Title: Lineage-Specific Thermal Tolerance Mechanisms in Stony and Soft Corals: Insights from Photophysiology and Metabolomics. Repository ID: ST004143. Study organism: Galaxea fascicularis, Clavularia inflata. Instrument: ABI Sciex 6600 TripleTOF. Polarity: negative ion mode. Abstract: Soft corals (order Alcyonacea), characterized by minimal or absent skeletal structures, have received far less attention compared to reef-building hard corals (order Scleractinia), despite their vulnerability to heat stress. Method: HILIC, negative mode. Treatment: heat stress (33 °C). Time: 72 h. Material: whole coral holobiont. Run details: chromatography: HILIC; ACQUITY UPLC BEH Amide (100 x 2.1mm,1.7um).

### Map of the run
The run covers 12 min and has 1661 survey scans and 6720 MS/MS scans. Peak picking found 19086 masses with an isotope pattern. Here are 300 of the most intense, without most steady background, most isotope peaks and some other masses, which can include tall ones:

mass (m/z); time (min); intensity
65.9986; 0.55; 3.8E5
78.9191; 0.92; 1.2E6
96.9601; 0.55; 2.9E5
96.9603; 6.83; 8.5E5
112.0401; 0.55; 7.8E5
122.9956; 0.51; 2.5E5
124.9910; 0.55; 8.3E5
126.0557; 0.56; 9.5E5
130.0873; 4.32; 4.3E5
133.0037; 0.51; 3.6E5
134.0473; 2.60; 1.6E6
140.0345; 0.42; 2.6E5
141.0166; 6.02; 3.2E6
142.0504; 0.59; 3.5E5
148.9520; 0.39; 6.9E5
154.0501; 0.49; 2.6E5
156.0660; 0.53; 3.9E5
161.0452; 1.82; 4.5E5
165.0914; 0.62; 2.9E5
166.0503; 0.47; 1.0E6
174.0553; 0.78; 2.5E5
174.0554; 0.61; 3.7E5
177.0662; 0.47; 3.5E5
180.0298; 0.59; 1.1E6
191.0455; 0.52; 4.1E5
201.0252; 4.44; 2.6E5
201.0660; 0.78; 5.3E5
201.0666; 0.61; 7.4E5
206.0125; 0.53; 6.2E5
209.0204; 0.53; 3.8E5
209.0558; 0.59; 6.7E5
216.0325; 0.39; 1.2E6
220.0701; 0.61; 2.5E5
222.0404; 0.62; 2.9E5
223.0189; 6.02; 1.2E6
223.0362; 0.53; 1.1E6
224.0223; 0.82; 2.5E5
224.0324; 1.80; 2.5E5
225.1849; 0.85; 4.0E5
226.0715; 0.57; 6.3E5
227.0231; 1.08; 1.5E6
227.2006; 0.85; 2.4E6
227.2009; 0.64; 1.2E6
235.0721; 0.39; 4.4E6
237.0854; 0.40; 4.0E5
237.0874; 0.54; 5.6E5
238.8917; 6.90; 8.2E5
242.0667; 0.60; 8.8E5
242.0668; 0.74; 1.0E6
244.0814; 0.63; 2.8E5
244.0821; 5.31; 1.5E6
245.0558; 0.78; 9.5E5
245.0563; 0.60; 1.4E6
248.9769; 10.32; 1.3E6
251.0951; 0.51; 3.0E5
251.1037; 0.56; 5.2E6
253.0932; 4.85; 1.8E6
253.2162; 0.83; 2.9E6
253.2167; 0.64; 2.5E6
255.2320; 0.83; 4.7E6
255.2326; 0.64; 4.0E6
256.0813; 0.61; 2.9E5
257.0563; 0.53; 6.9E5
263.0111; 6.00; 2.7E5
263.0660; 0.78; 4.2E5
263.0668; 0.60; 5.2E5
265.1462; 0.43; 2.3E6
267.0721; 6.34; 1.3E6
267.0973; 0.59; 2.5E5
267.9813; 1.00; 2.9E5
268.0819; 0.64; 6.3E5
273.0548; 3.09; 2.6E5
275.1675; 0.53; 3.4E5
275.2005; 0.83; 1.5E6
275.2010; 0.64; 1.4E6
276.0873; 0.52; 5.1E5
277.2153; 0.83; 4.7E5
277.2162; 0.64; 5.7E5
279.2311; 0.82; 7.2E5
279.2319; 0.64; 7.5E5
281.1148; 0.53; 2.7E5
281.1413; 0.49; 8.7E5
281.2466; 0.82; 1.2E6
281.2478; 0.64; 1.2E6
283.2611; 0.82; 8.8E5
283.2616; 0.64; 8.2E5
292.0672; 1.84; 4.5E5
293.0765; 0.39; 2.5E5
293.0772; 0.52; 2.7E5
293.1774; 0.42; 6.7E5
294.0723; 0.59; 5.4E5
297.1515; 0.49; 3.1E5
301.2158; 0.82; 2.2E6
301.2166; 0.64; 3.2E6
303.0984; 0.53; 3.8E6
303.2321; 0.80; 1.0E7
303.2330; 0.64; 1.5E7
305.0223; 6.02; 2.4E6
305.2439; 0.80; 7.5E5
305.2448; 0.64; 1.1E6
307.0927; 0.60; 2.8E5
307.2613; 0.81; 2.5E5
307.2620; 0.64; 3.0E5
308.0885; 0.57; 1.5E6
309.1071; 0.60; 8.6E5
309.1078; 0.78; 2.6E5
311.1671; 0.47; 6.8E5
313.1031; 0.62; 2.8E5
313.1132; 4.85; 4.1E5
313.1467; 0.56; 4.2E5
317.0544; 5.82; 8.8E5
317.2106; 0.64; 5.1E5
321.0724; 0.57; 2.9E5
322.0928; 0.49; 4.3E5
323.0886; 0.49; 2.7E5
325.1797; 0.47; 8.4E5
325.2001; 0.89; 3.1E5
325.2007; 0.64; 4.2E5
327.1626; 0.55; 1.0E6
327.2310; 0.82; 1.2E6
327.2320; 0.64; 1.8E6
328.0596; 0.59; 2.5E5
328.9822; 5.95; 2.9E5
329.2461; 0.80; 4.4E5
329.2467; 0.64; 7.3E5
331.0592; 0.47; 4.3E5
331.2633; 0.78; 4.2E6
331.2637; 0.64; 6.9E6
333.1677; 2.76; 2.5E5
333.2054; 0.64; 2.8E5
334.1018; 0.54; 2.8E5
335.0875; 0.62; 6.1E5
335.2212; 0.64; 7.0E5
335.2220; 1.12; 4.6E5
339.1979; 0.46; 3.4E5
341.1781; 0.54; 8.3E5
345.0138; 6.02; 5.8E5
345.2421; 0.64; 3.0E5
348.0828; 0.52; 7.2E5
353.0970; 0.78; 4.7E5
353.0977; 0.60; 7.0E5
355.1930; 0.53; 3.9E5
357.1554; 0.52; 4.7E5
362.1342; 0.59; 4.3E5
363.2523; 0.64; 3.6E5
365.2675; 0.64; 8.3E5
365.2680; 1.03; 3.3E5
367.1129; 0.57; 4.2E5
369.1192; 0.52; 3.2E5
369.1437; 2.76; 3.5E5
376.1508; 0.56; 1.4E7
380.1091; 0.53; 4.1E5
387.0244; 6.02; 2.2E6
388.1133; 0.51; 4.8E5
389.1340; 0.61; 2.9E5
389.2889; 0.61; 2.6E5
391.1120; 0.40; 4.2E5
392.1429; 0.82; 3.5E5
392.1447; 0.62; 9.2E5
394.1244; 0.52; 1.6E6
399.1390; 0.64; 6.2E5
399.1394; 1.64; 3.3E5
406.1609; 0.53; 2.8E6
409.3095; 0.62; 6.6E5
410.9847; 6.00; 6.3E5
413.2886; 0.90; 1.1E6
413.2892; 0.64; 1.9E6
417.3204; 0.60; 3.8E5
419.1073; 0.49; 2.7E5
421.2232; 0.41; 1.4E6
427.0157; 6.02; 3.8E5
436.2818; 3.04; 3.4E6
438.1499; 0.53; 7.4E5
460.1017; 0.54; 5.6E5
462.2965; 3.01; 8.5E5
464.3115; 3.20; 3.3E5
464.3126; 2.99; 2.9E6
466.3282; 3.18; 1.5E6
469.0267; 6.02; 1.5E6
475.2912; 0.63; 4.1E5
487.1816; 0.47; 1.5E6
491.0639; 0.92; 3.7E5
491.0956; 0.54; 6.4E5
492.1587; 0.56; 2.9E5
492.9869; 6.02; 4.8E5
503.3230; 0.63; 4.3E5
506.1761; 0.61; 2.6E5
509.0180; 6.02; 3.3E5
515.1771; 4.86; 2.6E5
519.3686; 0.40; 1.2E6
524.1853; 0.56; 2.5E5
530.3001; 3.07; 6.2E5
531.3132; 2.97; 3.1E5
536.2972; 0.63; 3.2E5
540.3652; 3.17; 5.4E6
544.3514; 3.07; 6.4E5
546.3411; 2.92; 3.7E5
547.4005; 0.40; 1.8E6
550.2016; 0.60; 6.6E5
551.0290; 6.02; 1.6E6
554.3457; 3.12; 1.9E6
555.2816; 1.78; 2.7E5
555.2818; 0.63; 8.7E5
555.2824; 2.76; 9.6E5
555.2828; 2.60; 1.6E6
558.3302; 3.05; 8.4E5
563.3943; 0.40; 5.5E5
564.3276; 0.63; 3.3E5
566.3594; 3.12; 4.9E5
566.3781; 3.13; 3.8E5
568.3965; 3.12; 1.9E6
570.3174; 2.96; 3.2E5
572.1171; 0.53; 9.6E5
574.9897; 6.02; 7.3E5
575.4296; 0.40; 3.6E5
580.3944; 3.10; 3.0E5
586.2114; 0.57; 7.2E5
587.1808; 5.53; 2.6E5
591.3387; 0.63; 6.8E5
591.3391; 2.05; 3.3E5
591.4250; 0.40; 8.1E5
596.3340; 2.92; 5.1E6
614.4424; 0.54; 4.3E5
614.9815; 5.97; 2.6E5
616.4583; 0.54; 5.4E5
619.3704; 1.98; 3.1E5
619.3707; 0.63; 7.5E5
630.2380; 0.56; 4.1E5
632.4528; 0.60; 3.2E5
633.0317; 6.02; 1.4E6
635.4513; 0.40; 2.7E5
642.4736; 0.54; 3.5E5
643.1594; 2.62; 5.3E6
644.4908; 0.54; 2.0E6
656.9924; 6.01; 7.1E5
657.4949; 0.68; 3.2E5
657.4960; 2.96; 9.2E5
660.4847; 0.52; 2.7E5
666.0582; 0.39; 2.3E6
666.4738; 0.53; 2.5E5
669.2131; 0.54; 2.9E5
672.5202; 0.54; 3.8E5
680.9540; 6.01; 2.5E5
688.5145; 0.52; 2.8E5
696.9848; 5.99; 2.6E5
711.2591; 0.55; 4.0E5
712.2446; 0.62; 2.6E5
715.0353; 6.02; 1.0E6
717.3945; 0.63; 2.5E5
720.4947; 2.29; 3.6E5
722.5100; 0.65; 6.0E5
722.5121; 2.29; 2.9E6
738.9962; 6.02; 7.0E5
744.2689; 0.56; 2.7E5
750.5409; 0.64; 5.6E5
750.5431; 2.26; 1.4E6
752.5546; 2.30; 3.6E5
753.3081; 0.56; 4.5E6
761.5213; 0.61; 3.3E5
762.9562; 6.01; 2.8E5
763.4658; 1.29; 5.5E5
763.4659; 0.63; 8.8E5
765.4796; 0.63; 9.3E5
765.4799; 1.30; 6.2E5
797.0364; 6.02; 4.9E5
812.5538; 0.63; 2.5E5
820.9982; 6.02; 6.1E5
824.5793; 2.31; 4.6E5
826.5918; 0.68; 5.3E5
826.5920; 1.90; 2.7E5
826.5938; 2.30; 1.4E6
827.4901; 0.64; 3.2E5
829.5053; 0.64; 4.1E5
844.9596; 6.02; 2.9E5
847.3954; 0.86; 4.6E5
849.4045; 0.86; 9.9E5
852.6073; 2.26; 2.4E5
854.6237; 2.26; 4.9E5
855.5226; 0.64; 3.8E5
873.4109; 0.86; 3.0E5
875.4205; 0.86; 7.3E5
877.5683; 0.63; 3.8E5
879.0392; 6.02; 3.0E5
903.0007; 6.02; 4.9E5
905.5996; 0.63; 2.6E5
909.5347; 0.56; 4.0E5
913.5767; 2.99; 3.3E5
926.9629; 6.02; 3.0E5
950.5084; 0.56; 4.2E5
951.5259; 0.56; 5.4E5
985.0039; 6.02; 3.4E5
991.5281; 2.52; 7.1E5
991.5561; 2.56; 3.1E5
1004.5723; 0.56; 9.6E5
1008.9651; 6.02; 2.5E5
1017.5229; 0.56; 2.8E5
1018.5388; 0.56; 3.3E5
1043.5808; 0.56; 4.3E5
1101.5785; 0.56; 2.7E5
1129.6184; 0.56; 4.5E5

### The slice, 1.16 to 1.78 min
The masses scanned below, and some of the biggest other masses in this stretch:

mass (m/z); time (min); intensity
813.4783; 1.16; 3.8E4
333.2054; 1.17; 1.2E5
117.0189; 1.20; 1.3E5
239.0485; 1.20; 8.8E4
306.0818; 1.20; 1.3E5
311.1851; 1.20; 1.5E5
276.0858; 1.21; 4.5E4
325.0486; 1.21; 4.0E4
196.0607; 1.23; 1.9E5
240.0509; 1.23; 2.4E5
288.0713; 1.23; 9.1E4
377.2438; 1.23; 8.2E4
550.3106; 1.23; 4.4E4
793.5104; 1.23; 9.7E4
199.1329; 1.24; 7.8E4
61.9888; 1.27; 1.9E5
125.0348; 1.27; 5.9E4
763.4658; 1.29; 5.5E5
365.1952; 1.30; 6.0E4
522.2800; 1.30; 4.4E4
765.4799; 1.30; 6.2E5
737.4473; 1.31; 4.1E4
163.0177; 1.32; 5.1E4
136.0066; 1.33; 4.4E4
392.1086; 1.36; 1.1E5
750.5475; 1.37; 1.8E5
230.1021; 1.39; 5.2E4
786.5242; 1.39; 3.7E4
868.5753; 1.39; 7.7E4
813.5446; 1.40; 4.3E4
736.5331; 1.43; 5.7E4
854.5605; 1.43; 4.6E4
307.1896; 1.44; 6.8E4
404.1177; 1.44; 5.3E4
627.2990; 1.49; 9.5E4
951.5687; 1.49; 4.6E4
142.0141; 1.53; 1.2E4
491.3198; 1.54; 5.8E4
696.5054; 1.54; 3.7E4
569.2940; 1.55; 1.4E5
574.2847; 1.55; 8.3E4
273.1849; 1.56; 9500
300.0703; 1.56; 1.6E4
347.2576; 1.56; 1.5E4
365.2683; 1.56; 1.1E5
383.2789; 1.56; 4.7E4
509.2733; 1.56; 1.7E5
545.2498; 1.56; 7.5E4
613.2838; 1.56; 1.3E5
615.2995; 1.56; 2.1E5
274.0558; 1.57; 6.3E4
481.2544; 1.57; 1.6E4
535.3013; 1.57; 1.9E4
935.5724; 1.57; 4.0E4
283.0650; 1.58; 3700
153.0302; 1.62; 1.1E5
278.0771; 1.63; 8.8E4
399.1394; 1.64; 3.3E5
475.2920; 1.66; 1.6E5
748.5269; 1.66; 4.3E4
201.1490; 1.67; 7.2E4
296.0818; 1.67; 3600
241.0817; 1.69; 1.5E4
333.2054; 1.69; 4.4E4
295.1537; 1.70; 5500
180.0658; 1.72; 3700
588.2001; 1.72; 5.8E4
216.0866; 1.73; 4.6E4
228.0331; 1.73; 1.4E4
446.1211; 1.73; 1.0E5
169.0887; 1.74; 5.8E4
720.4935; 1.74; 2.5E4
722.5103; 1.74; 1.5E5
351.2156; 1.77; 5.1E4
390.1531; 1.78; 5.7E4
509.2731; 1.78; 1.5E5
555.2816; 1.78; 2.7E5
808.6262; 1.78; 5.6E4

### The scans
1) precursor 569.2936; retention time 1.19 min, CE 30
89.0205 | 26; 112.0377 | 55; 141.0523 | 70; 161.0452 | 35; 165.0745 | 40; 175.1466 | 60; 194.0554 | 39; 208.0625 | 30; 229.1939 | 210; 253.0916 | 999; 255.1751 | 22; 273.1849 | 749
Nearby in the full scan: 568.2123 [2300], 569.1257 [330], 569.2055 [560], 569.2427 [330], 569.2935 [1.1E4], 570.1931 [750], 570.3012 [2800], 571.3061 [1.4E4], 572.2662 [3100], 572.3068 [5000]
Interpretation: Assigned ions: 273.1849 C18H25O2-, 253.0916 C9H17O8-, 229.1939 C17H25-. Best ion formula, uncertain: C29H45O11-. Estimated probability 0.66.

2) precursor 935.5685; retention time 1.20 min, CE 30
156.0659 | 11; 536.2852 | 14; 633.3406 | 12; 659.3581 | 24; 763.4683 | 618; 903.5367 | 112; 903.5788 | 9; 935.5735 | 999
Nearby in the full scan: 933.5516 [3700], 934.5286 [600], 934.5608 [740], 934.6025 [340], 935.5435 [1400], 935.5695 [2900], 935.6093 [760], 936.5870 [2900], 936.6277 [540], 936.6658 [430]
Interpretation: Composition C48H89O13P2-; not identified further. A better scan would help confirm this. Estimated probability 0.91.

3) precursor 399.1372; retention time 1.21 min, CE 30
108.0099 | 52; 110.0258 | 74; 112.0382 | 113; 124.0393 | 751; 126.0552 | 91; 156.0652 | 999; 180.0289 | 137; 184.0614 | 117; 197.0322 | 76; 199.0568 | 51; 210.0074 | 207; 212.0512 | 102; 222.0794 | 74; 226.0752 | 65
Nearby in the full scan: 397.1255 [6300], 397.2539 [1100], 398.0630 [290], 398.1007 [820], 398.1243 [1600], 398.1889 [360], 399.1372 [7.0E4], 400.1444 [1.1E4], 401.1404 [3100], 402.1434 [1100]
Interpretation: Probably not a sample metabolite as such: magnesium adduct ion, MgC16H25NO9-. Estimated probability 0.58.

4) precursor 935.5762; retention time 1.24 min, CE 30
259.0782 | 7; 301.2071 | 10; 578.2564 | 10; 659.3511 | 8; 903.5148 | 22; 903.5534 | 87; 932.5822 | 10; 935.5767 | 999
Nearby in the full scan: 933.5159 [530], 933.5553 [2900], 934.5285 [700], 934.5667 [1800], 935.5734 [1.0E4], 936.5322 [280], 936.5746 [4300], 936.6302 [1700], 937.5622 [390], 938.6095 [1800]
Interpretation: Neutral losses: CH4O to 903.5534. Composition C48H89O13P2-; not identified further. A better scan would help confirm this. Estimated probability 0.91.
Structure candidates for C48H90O13P2 [M-H]-, most likely first: CCCCCC=CCC=CCC=CCCCCC(=O)OCC(COP(=O)(O)OCC(O)COP(=O)(O)O)OC(=O)CCCCCCCCCCCCCCCCCCCCCCC: 0.18; CCCCCC=CCC=CCC=CCCCCC(=O)OC(COC(=O)CCCCCCCCCCCCCCCCCCCCCCC)COP(=O)(O)OCC(O)COP(=O)(O)O: 0.05; CCCCCC=CCC=CCC=CCCCCCCCCC(=O)OCC(COP(=O)(O)OCC(O)COP(=O)(O)O)OC(=O)CCCCCCCCCCCCCCCCCCC: 0.03; something else: 0.74

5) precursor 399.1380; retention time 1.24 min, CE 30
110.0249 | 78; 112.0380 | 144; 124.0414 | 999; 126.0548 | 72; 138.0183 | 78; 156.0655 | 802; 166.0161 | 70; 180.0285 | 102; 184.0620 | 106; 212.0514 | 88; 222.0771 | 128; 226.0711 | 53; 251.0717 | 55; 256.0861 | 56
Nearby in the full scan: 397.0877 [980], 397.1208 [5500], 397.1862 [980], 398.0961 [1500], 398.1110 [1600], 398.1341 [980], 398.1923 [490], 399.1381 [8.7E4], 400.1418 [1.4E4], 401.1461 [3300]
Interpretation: Probably not a sample metabolite as such: magnesium adduct ion, MgC16H25NO9-. Estimated probability 0.58.

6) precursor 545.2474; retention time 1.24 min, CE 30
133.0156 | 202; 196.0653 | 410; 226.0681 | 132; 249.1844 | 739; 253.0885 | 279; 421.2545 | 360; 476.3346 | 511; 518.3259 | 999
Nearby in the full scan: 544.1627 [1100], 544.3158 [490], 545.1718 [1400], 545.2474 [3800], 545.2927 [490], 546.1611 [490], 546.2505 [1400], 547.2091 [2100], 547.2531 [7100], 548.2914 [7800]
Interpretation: Appears at about the same time as scan 1, and together they fit one molecule, C27H42O9, as [M+CH3COO]- there and [M+Cl]- here. The ion is then C27H42ClO9-.

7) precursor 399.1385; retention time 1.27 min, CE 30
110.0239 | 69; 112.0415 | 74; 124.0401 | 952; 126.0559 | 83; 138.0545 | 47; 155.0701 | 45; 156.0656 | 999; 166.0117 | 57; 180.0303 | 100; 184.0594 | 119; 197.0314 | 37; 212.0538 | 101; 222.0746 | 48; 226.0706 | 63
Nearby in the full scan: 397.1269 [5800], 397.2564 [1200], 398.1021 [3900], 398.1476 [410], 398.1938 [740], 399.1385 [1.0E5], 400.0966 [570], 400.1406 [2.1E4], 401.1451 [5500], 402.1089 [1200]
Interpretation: Probably not a sample metabolite as such: magnesium adduct ion, MgC16H25NO9-. Estimated probability 0.58.

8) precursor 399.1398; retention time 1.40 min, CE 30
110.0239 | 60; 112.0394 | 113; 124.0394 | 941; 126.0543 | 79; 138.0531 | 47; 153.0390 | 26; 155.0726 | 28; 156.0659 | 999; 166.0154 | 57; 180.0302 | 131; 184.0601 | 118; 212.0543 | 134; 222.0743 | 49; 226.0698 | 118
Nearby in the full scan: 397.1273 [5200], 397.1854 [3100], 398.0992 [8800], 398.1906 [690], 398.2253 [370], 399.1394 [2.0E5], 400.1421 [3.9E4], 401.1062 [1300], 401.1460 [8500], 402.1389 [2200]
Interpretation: Probably not a sample metabolite as such: magnesium adduct ion, MgC16H25NO9-. Estimated probability 0.58.

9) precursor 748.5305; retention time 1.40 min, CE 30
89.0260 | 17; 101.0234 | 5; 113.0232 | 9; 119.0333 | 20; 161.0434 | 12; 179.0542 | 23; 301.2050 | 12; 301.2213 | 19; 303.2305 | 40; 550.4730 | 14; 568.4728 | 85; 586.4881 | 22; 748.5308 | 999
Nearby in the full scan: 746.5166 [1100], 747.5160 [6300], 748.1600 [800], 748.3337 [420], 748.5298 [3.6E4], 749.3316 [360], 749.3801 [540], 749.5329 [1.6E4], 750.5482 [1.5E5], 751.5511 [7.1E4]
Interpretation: Neutral losses: C6H12O6 to 568.4728. Peaks explained: 586.4881 C37H64NO4-, 568.4728 C37H62NO3-, 303.2305 C20H31O2-, 179.0542 C6H11O6-. Tentatively the lipid HexCer 37:5;O3 (C43H75NO9, [M-H]-). Estimated probability 0.58.

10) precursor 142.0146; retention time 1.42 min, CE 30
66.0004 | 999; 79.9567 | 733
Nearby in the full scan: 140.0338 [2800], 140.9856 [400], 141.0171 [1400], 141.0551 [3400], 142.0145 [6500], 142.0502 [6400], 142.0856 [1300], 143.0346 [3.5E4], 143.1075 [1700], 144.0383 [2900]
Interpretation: Best ion formula, uncertain: C5H4NO4-. A better scan would help confirm this. Estimated probability 0.81. The spectrum may be mixed.

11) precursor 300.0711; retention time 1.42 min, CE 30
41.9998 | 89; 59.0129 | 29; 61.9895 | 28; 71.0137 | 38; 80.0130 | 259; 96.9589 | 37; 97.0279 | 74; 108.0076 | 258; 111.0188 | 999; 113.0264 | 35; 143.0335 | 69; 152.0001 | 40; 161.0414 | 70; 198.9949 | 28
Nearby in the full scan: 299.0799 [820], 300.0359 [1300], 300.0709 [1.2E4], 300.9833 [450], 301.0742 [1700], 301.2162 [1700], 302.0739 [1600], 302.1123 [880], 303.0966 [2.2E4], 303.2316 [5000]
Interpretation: Best ion formula, uncertain: C12H14NO8-. This ion alone may not settle the call. Estimated probability 0.59.

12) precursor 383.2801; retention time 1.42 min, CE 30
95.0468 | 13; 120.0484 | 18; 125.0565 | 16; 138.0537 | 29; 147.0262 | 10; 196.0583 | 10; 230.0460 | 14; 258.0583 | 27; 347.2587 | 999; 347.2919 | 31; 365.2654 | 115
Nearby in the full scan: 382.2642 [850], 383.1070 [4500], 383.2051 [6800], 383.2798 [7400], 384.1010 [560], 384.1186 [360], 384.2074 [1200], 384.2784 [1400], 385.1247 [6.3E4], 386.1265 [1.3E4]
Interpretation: Likely formula C22H40O5 ([M-H]-, ion C22H39O5-). Estimated probability 0.92. Likely class: Fatty Acyls.
Structure candidates for C22H40O5 [M-H]-, most likely first: CCCCC(C)(O)CC=CC1C(O)CC(=O)C1CCCCCCC(O)CO: 0.07; CCCCC(C)CC(O)CCC1C(O)CC(=O)C1CCCCCCC(=O)O (in silico): 0.04; something else: 0.89

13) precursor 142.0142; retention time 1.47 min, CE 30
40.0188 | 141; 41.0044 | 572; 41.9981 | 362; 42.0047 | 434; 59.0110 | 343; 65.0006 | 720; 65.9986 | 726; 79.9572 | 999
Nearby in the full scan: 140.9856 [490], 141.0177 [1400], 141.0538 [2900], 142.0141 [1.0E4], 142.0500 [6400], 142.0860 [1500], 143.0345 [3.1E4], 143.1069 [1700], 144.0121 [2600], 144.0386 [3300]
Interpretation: Fragments: 65.9986 C3NO-, 41.9981 CNO-, 41.0044 C2HO-. Best ion formula, uncertain: C5H4NO4-. Some main peaks are unassigned, so the spectrum may be mixed.

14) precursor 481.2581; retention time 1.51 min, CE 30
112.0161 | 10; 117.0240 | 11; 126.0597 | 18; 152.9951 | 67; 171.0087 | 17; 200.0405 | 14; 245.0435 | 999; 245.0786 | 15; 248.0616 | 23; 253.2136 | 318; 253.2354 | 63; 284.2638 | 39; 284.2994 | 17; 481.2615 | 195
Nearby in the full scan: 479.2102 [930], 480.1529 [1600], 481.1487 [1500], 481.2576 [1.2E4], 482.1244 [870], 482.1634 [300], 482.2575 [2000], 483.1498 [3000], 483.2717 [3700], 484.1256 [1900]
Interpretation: Likely formula C22H43O9P ([M-H]-, ion C22H42O9P-). Estimated probability 0.94.

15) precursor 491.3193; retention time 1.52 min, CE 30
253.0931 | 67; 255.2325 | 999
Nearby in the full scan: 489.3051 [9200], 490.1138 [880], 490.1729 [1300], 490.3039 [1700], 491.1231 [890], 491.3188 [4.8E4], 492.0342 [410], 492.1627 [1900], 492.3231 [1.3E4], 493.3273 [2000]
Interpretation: Tentatively the lipid MGMG 16:0 (C25H48O9, [M-H]-). Estimated probability 0.55.

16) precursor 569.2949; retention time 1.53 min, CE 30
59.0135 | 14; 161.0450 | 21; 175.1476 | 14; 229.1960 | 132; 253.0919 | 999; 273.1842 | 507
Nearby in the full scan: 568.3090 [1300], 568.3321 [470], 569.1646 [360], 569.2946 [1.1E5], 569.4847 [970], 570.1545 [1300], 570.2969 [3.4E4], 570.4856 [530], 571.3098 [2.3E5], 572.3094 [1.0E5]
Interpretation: Tentatively the lipid MGMG 18:5 (C27H42O9, [M+CH3COO]-). Estimated probability 0.57.

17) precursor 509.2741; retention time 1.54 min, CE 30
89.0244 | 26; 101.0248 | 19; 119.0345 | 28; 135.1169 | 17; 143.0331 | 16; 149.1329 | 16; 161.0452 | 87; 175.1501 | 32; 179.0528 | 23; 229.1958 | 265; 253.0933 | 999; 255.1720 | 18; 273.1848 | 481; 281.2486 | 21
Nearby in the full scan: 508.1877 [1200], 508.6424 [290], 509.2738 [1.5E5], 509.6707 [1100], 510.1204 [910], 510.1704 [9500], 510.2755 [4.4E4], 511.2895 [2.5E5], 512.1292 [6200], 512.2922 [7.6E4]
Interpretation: Appears at about the same time as scan 16, and together they fit one molecule, C27H42O9, as [M+CH3COO]- there and [M-H]- here. Fragment formulas: 273.1848 C18H25O2-, 253.0933 C9H17O8-, 229.1958 C17H25-, 161.0452 C6H9O5-. Likely the lipid MGMG 18:5 (C27H42O9, [M-H]-). Estimated probability 0.80.

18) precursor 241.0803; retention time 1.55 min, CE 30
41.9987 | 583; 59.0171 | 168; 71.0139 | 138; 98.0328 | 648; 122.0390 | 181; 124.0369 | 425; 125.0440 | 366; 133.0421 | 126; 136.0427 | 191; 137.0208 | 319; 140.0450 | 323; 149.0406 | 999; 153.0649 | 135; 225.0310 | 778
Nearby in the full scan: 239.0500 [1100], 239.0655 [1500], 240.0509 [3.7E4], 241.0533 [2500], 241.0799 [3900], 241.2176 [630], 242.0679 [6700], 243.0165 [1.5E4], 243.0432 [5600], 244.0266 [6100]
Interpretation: Composition C10H13N2O5-; not identified further. A better scan would help confirm this. Some main peaks are unassigned, so the spectrum may be mixed.

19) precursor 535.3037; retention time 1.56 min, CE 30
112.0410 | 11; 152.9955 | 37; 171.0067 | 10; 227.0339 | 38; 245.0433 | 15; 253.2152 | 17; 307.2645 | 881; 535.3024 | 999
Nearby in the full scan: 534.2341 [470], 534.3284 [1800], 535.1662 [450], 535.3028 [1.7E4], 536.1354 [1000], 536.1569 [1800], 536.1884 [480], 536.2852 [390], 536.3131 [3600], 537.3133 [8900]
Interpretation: Assigned ions: 307.2645 C20H35O2-, 152.9955 C3H6O5P-. Tentatively the lipid LPG 20:2 (C26H49O9P, [M-H]-). Estimated probability 0.61.

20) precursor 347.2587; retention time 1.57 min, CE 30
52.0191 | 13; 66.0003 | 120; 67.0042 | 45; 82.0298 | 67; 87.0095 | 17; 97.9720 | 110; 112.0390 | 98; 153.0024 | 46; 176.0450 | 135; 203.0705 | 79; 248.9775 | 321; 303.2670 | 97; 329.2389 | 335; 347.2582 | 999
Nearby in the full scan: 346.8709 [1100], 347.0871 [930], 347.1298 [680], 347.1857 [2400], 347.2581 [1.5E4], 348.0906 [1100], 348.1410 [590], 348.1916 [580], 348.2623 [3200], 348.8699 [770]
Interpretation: Best ion formula, uncertain: C22H35O3-. A better scan would help confirm this. Some main peaks are unassigned, so the spectrum may be mixed.

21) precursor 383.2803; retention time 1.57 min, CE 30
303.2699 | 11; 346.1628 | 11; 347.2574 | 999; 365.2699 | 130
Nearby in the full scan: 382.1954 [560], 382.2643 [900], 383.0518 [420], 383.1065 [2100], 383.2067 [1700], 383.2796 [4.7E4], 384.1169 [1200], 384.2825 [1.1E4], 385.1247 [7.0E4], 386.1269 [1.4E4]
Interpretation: Neutral losses: H2O to 365.2699, 2 H2O to 347.2574. Likely formula C22H40O5 ([M-H]-, ion C22H39O5-). Estimated probability 0.86.
Structure candidates for C22H40O5 [M-H]-, most likely first: CCCCC(C)CC(O)CCC1C(O)CC(=O)C1CCCCCCC(=O)O (in silico): 0.07; CCCCC(C)(O)CC=CC1C(O)CC(=O)C1CCCCCCC(O)CO: 0.03; CCCCC(C)(C)C(O)CCC1C(O)CC(=O)C1CCCCCCC(=O)O (in silico): 0.03; something else: 0.87

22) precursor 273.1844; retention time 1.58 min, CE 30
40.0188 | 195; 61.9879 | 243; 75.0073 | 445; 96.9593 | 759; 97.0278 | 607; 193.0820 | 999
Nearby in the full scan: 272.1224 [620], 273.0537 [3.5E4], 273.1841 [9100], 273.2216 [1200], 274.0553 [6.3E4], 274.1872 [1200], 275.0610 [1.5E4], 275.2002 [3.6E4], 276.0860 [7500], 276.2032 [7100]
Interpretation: Elutes with scan 17, whose fragments include this mass, so it may be a piece broken off in the ion source. From this scan alone: Best ion formula, uncertain: C18H25O2-. This ion alone may not settle the call. Some main peaks are unassigned, so the spectrum may be mixed. The spectrum may be mixed.

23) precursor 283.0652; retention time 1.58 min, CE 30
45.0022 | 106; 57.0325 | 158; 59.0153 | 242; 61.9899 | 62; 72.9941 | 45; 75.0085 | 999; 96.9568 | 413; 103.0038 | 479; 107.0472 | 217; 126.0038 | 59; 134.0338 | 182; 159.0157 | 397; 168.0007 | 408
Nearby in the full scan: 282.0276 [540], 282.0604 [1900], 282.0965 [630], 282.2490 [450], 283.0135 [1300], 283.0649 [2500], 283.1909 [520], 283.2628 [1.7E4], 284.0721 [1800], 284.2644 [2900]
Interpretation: Best ion formula, uncertain: C13H15O5S-. This ion alone may not settle the call. The spectrum may be mixed.

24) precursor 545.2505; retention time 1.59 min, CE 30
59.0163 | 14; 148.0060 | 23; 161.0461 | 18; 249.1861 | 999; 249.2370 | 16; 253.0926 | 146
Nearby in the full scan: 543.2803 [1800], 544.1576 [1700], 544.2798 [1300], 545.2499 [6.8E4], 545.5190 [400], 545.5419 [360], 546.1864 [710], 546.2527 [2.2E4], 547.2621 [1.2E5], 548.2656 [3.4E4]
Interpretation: Appears at about the same time as scan 17, and the two masses fit one molecule, C27H42O9, as [M-H]- there and [M+Cl]- here. Likely the lipid MGMG 18:5 (C27H42O9, [M+Cl]-). This ion alone may not settle the call. Estimated probability 0.74.

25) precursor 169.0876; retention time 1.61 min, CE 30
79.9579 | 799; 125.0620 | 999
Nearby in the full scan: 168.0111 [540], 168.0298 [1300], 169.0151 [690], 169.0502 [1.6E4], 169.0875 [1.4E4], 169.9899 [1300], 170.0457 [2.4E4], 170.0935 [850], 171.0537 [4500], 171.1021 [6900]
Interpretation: Tentatively the lipid FA 9:2;O (C9H14O3, [M-H]-). A better scan would help confirm this. Estimated probability 0.55. The spectrum may be mixed.

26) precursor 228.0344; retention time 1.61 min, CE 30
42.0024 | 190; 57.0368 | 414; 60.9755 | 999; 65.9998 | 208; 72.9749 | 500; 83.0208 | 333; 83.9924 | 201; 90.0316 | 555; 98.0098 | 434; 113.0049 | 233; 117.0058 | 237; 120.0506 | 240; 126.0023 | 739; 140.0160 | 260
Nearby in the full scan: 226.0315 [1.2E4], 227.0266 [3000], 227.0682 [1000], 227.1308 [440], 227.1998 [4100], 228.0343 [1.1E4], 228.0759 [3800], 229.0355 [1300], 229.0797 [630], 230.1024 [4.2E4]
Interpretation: Likely formula C9H11NO4S ([M-H]-, ion C9H10NO4S-). Estimated probability 0.84.

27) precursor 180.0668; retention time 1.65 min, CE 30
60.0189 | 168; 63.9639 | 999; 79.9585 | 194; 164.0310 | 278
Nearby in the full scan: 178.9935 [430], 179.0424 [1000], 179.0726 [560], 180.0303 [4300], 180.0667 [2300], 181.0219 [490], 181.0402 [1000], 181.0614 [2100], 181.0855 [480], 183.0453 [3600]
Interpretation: Best ion formula, uncertain: C9H10NO3-. A better scan would help confirm this. Some main peaks are unassigned, so the spectrum may be mixed. The spectrum may be mixed.

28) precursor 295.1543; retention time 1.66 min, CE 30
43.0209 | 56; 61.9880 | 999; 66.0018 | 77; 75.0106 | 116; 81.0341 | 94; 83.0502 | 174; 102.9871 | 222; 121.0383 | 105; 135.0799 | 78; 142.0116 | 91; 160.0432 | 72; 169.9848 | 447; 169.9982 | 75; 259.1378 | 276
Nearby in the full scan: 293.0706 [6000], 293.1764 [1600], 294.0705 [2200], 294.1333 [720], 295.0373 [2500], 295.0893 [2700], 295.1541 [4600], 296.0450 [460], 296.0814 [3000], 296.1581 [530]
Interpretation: Best ion formula, uncertain: C16H23O5-. A better scan would help confirm this. Some main peaks are unassigned, so the spectrum may be mixed. The spectrum may be mixed.

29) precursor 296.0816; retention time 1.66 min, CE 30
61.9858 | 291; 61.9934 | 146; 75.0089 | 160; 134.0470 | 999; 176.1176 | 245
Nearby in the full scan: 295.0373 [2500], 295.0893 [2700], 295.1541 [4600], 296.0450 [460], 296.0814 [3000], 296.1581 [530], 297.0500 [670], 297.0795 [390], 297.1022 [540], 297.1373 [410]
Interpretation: Best ion formula, uncertain: C11H14N5O3S-. Estimated probability 0.60.

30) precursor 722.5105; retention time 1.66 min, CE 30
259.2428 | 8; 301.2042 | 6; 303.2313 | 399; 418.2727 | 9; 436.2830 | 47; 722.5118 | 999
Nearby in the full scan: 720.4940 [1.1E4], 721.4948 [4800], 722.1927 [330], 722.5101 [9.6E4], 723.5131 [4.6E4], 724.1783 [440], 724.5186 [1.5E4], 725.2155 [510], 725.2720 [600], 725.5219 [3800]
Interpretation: Fragments: 436.2830 C21H43NO6P-, 303.2313 C20H31O2-. Likely formula C41H74NO7P ([M-H]-, ion C41H73NO7P-). Estimated probability 0.98. Likely class: Glycerophospholipids.

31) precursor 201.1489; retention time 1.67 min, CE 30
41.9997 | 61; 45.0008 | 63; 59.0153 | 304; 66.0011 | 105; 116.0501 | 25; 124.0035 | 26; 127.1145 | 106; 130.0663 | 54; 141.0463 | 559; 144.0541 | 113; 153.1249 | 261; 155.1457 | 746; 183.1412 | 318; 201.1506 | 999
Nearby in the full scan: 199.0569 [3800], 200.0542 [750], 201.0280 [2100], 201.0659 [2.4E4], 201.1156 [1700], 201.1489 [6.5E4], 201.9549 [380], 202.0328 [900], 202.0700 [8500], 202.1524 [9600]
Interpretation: Neutral losses: CH2O2 to 155.1457. Best ion formula, uncertain: C11H21O3-. Estimated probability 0.74.

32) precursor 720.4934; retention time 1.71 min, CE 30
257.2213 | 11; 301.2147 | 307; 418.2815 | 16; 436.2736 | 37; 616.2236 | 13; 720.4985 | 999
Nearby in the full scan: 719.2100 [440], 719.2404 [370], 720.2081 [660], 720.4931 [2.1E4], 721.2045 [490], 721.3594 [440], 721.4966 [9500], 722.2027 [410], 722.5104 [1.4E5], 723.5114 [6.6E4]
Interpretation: Likely formula C41H72NO7P ([M-H]-, ion C41H71NO7P-). Estimated probability 0.95.

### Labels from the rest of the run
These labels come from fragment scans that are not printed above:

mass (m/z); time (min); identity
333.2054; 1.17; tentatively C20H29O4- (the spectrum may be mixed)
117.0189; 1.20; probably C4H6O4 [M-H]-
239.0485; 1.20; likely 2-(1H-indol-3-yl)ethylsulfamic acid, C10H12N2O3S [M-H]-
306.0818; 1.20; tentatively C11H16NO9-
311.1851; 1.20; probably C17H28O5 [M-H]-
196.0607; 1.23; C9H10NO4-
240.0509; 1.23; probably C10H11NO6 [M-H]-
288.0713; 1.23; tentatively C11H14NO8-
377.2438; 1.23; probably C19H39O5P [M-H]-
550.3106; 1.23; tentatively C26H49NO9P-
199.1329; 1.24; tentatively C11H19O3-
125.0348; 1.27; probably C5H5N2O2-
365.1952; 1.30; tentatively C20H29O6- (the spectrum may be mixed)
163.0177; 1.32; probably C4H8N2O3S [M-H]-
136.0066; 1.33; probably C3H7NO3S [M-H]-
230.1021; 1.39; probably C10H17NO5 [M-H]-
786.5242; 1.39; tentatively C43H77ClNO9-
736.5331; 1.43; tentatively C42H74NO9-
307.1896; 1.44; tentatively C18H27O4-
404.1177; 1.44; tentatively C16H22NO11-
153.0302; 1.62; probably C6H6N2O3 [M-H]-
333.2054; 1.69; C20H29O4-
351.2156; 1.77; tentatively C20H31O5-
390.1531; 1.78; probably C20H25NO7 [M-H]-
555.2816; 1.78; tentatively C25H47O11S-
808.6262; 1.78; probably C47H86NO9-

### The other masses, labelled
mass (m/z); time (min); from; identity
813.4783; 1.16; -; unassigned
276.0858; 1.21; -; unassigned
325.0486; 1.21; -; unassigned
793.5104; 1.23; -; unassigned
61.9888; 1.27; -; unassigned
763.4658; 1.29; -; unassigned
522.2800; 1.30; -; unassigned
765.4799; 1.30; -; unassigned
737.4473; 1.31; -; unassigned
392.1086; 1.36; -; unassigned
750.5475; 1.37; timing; probably [M-H]- of the molecule that gives 786.5242 (tentatively C43H77NO9)
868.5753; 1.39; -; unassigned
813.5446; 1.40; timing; probably [M+NO3]- of the molecule that gives 786.5242 (tentatively C43H77NO9)
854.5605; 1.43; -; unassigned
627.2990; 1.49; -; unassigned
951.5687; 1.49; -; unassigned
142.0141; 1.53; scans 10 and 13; tentatively C5H4NO4- (the spectrum may be mixed)
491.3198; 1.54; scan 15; tentatively MGMG 16:0, C25H48O9 [M-H]-
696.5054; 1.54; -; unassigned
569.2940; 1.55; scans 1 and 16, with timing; probably [M+CH3COO]- of the molecule that gives 509.2733 (likely MGMG 18:5)
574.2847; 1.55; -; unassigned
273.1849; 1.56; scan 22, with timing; C18H25O2-, probably an in-source fragment of the molecule that gives 509.2733 (likely MGMG 18:5)
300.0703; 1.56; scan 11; tentatively C12H14NO8-
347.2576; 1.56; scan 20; tentatively C22H35O3- (the spectrum may be mixed)
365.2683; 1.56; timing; probably [M-H-H2O]- of the molecule that gives 383.2789 (C22H40O5)
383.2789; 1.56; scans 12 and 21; probably C22H40O5 [M-H]-
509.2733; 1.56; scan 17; likely MGMG 18:5, C27H42O9 [M-H]-
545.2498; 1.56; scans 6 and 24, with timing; probably [M+Cl]- of the molecule that gives 509.2733 (likely MGMG 18:5)
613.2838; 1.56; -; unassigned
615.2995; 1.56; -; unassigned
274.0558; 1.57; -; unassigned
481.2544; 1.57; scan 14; probably C22H43O9P [M-H]-
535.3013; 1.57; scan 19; tentatively LPG 20:2, C26H49O9P [M-H]-
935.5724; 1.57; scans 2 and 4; probably C48H89O13P2-
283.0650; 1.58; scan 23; tentatively C13H15O5S- (the spectrum may be mixed)
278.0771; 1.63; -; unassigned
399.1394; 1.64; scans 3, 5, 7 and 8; probably a magnesium adduct ion
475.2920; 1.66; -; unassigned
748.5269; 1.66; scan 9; tentatively HexCer 37:5;O3, C43H75NO9 [M-H]-
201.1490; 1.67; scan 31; tentatively C11H21O3-
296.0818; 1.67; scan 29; tentatively C11H14N5O3S-
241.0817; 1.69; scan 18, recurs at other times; probably C10H13N2O5- (the spectrum may be mixed) (perhaps background, or a peak's tail)
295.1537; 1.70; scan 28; tentatively C16H23O5- (the spectrum may be mixed)
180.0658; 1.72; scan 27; tentatively C9H10NO3- (the spectrum may be mixed)
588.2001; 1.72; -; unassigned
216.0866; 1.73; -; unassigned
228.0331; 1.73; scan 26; probably C9H11NO4S [M-H]-
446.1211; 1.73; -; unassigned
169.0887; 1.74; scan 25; tentatively FA 9:2;O, C9H14O3 [M-H]- (the spectrum may be mixed)
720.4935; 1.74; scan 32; probably C41H72NO7P [M-H]-
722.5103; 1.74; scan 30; probably C41H74NO7P [M-H]-
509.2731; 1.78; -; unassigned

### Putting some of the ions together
- At 1.39 min, 3 masses probably come from one molecule, C43H77NO9: 786.5242 [M+Cl]-, 750.5475 [M-H]- and 813.5446 [M+NO3]-.
- At 1.56 min, 4 masses probably come from one molecule, likely MGMG 18:5 (C27H42O9): 509.2733 [M-H]-, 569.2940 [M+CH3COO]-, 545.2498 [M+Cl]- and 273.1849 fragment.
- At 1.56 min, 2 masses probably come from one molecule, C22H40O5: 383.2789 [M-H]- and 365.2683 [M-H-H2O]-.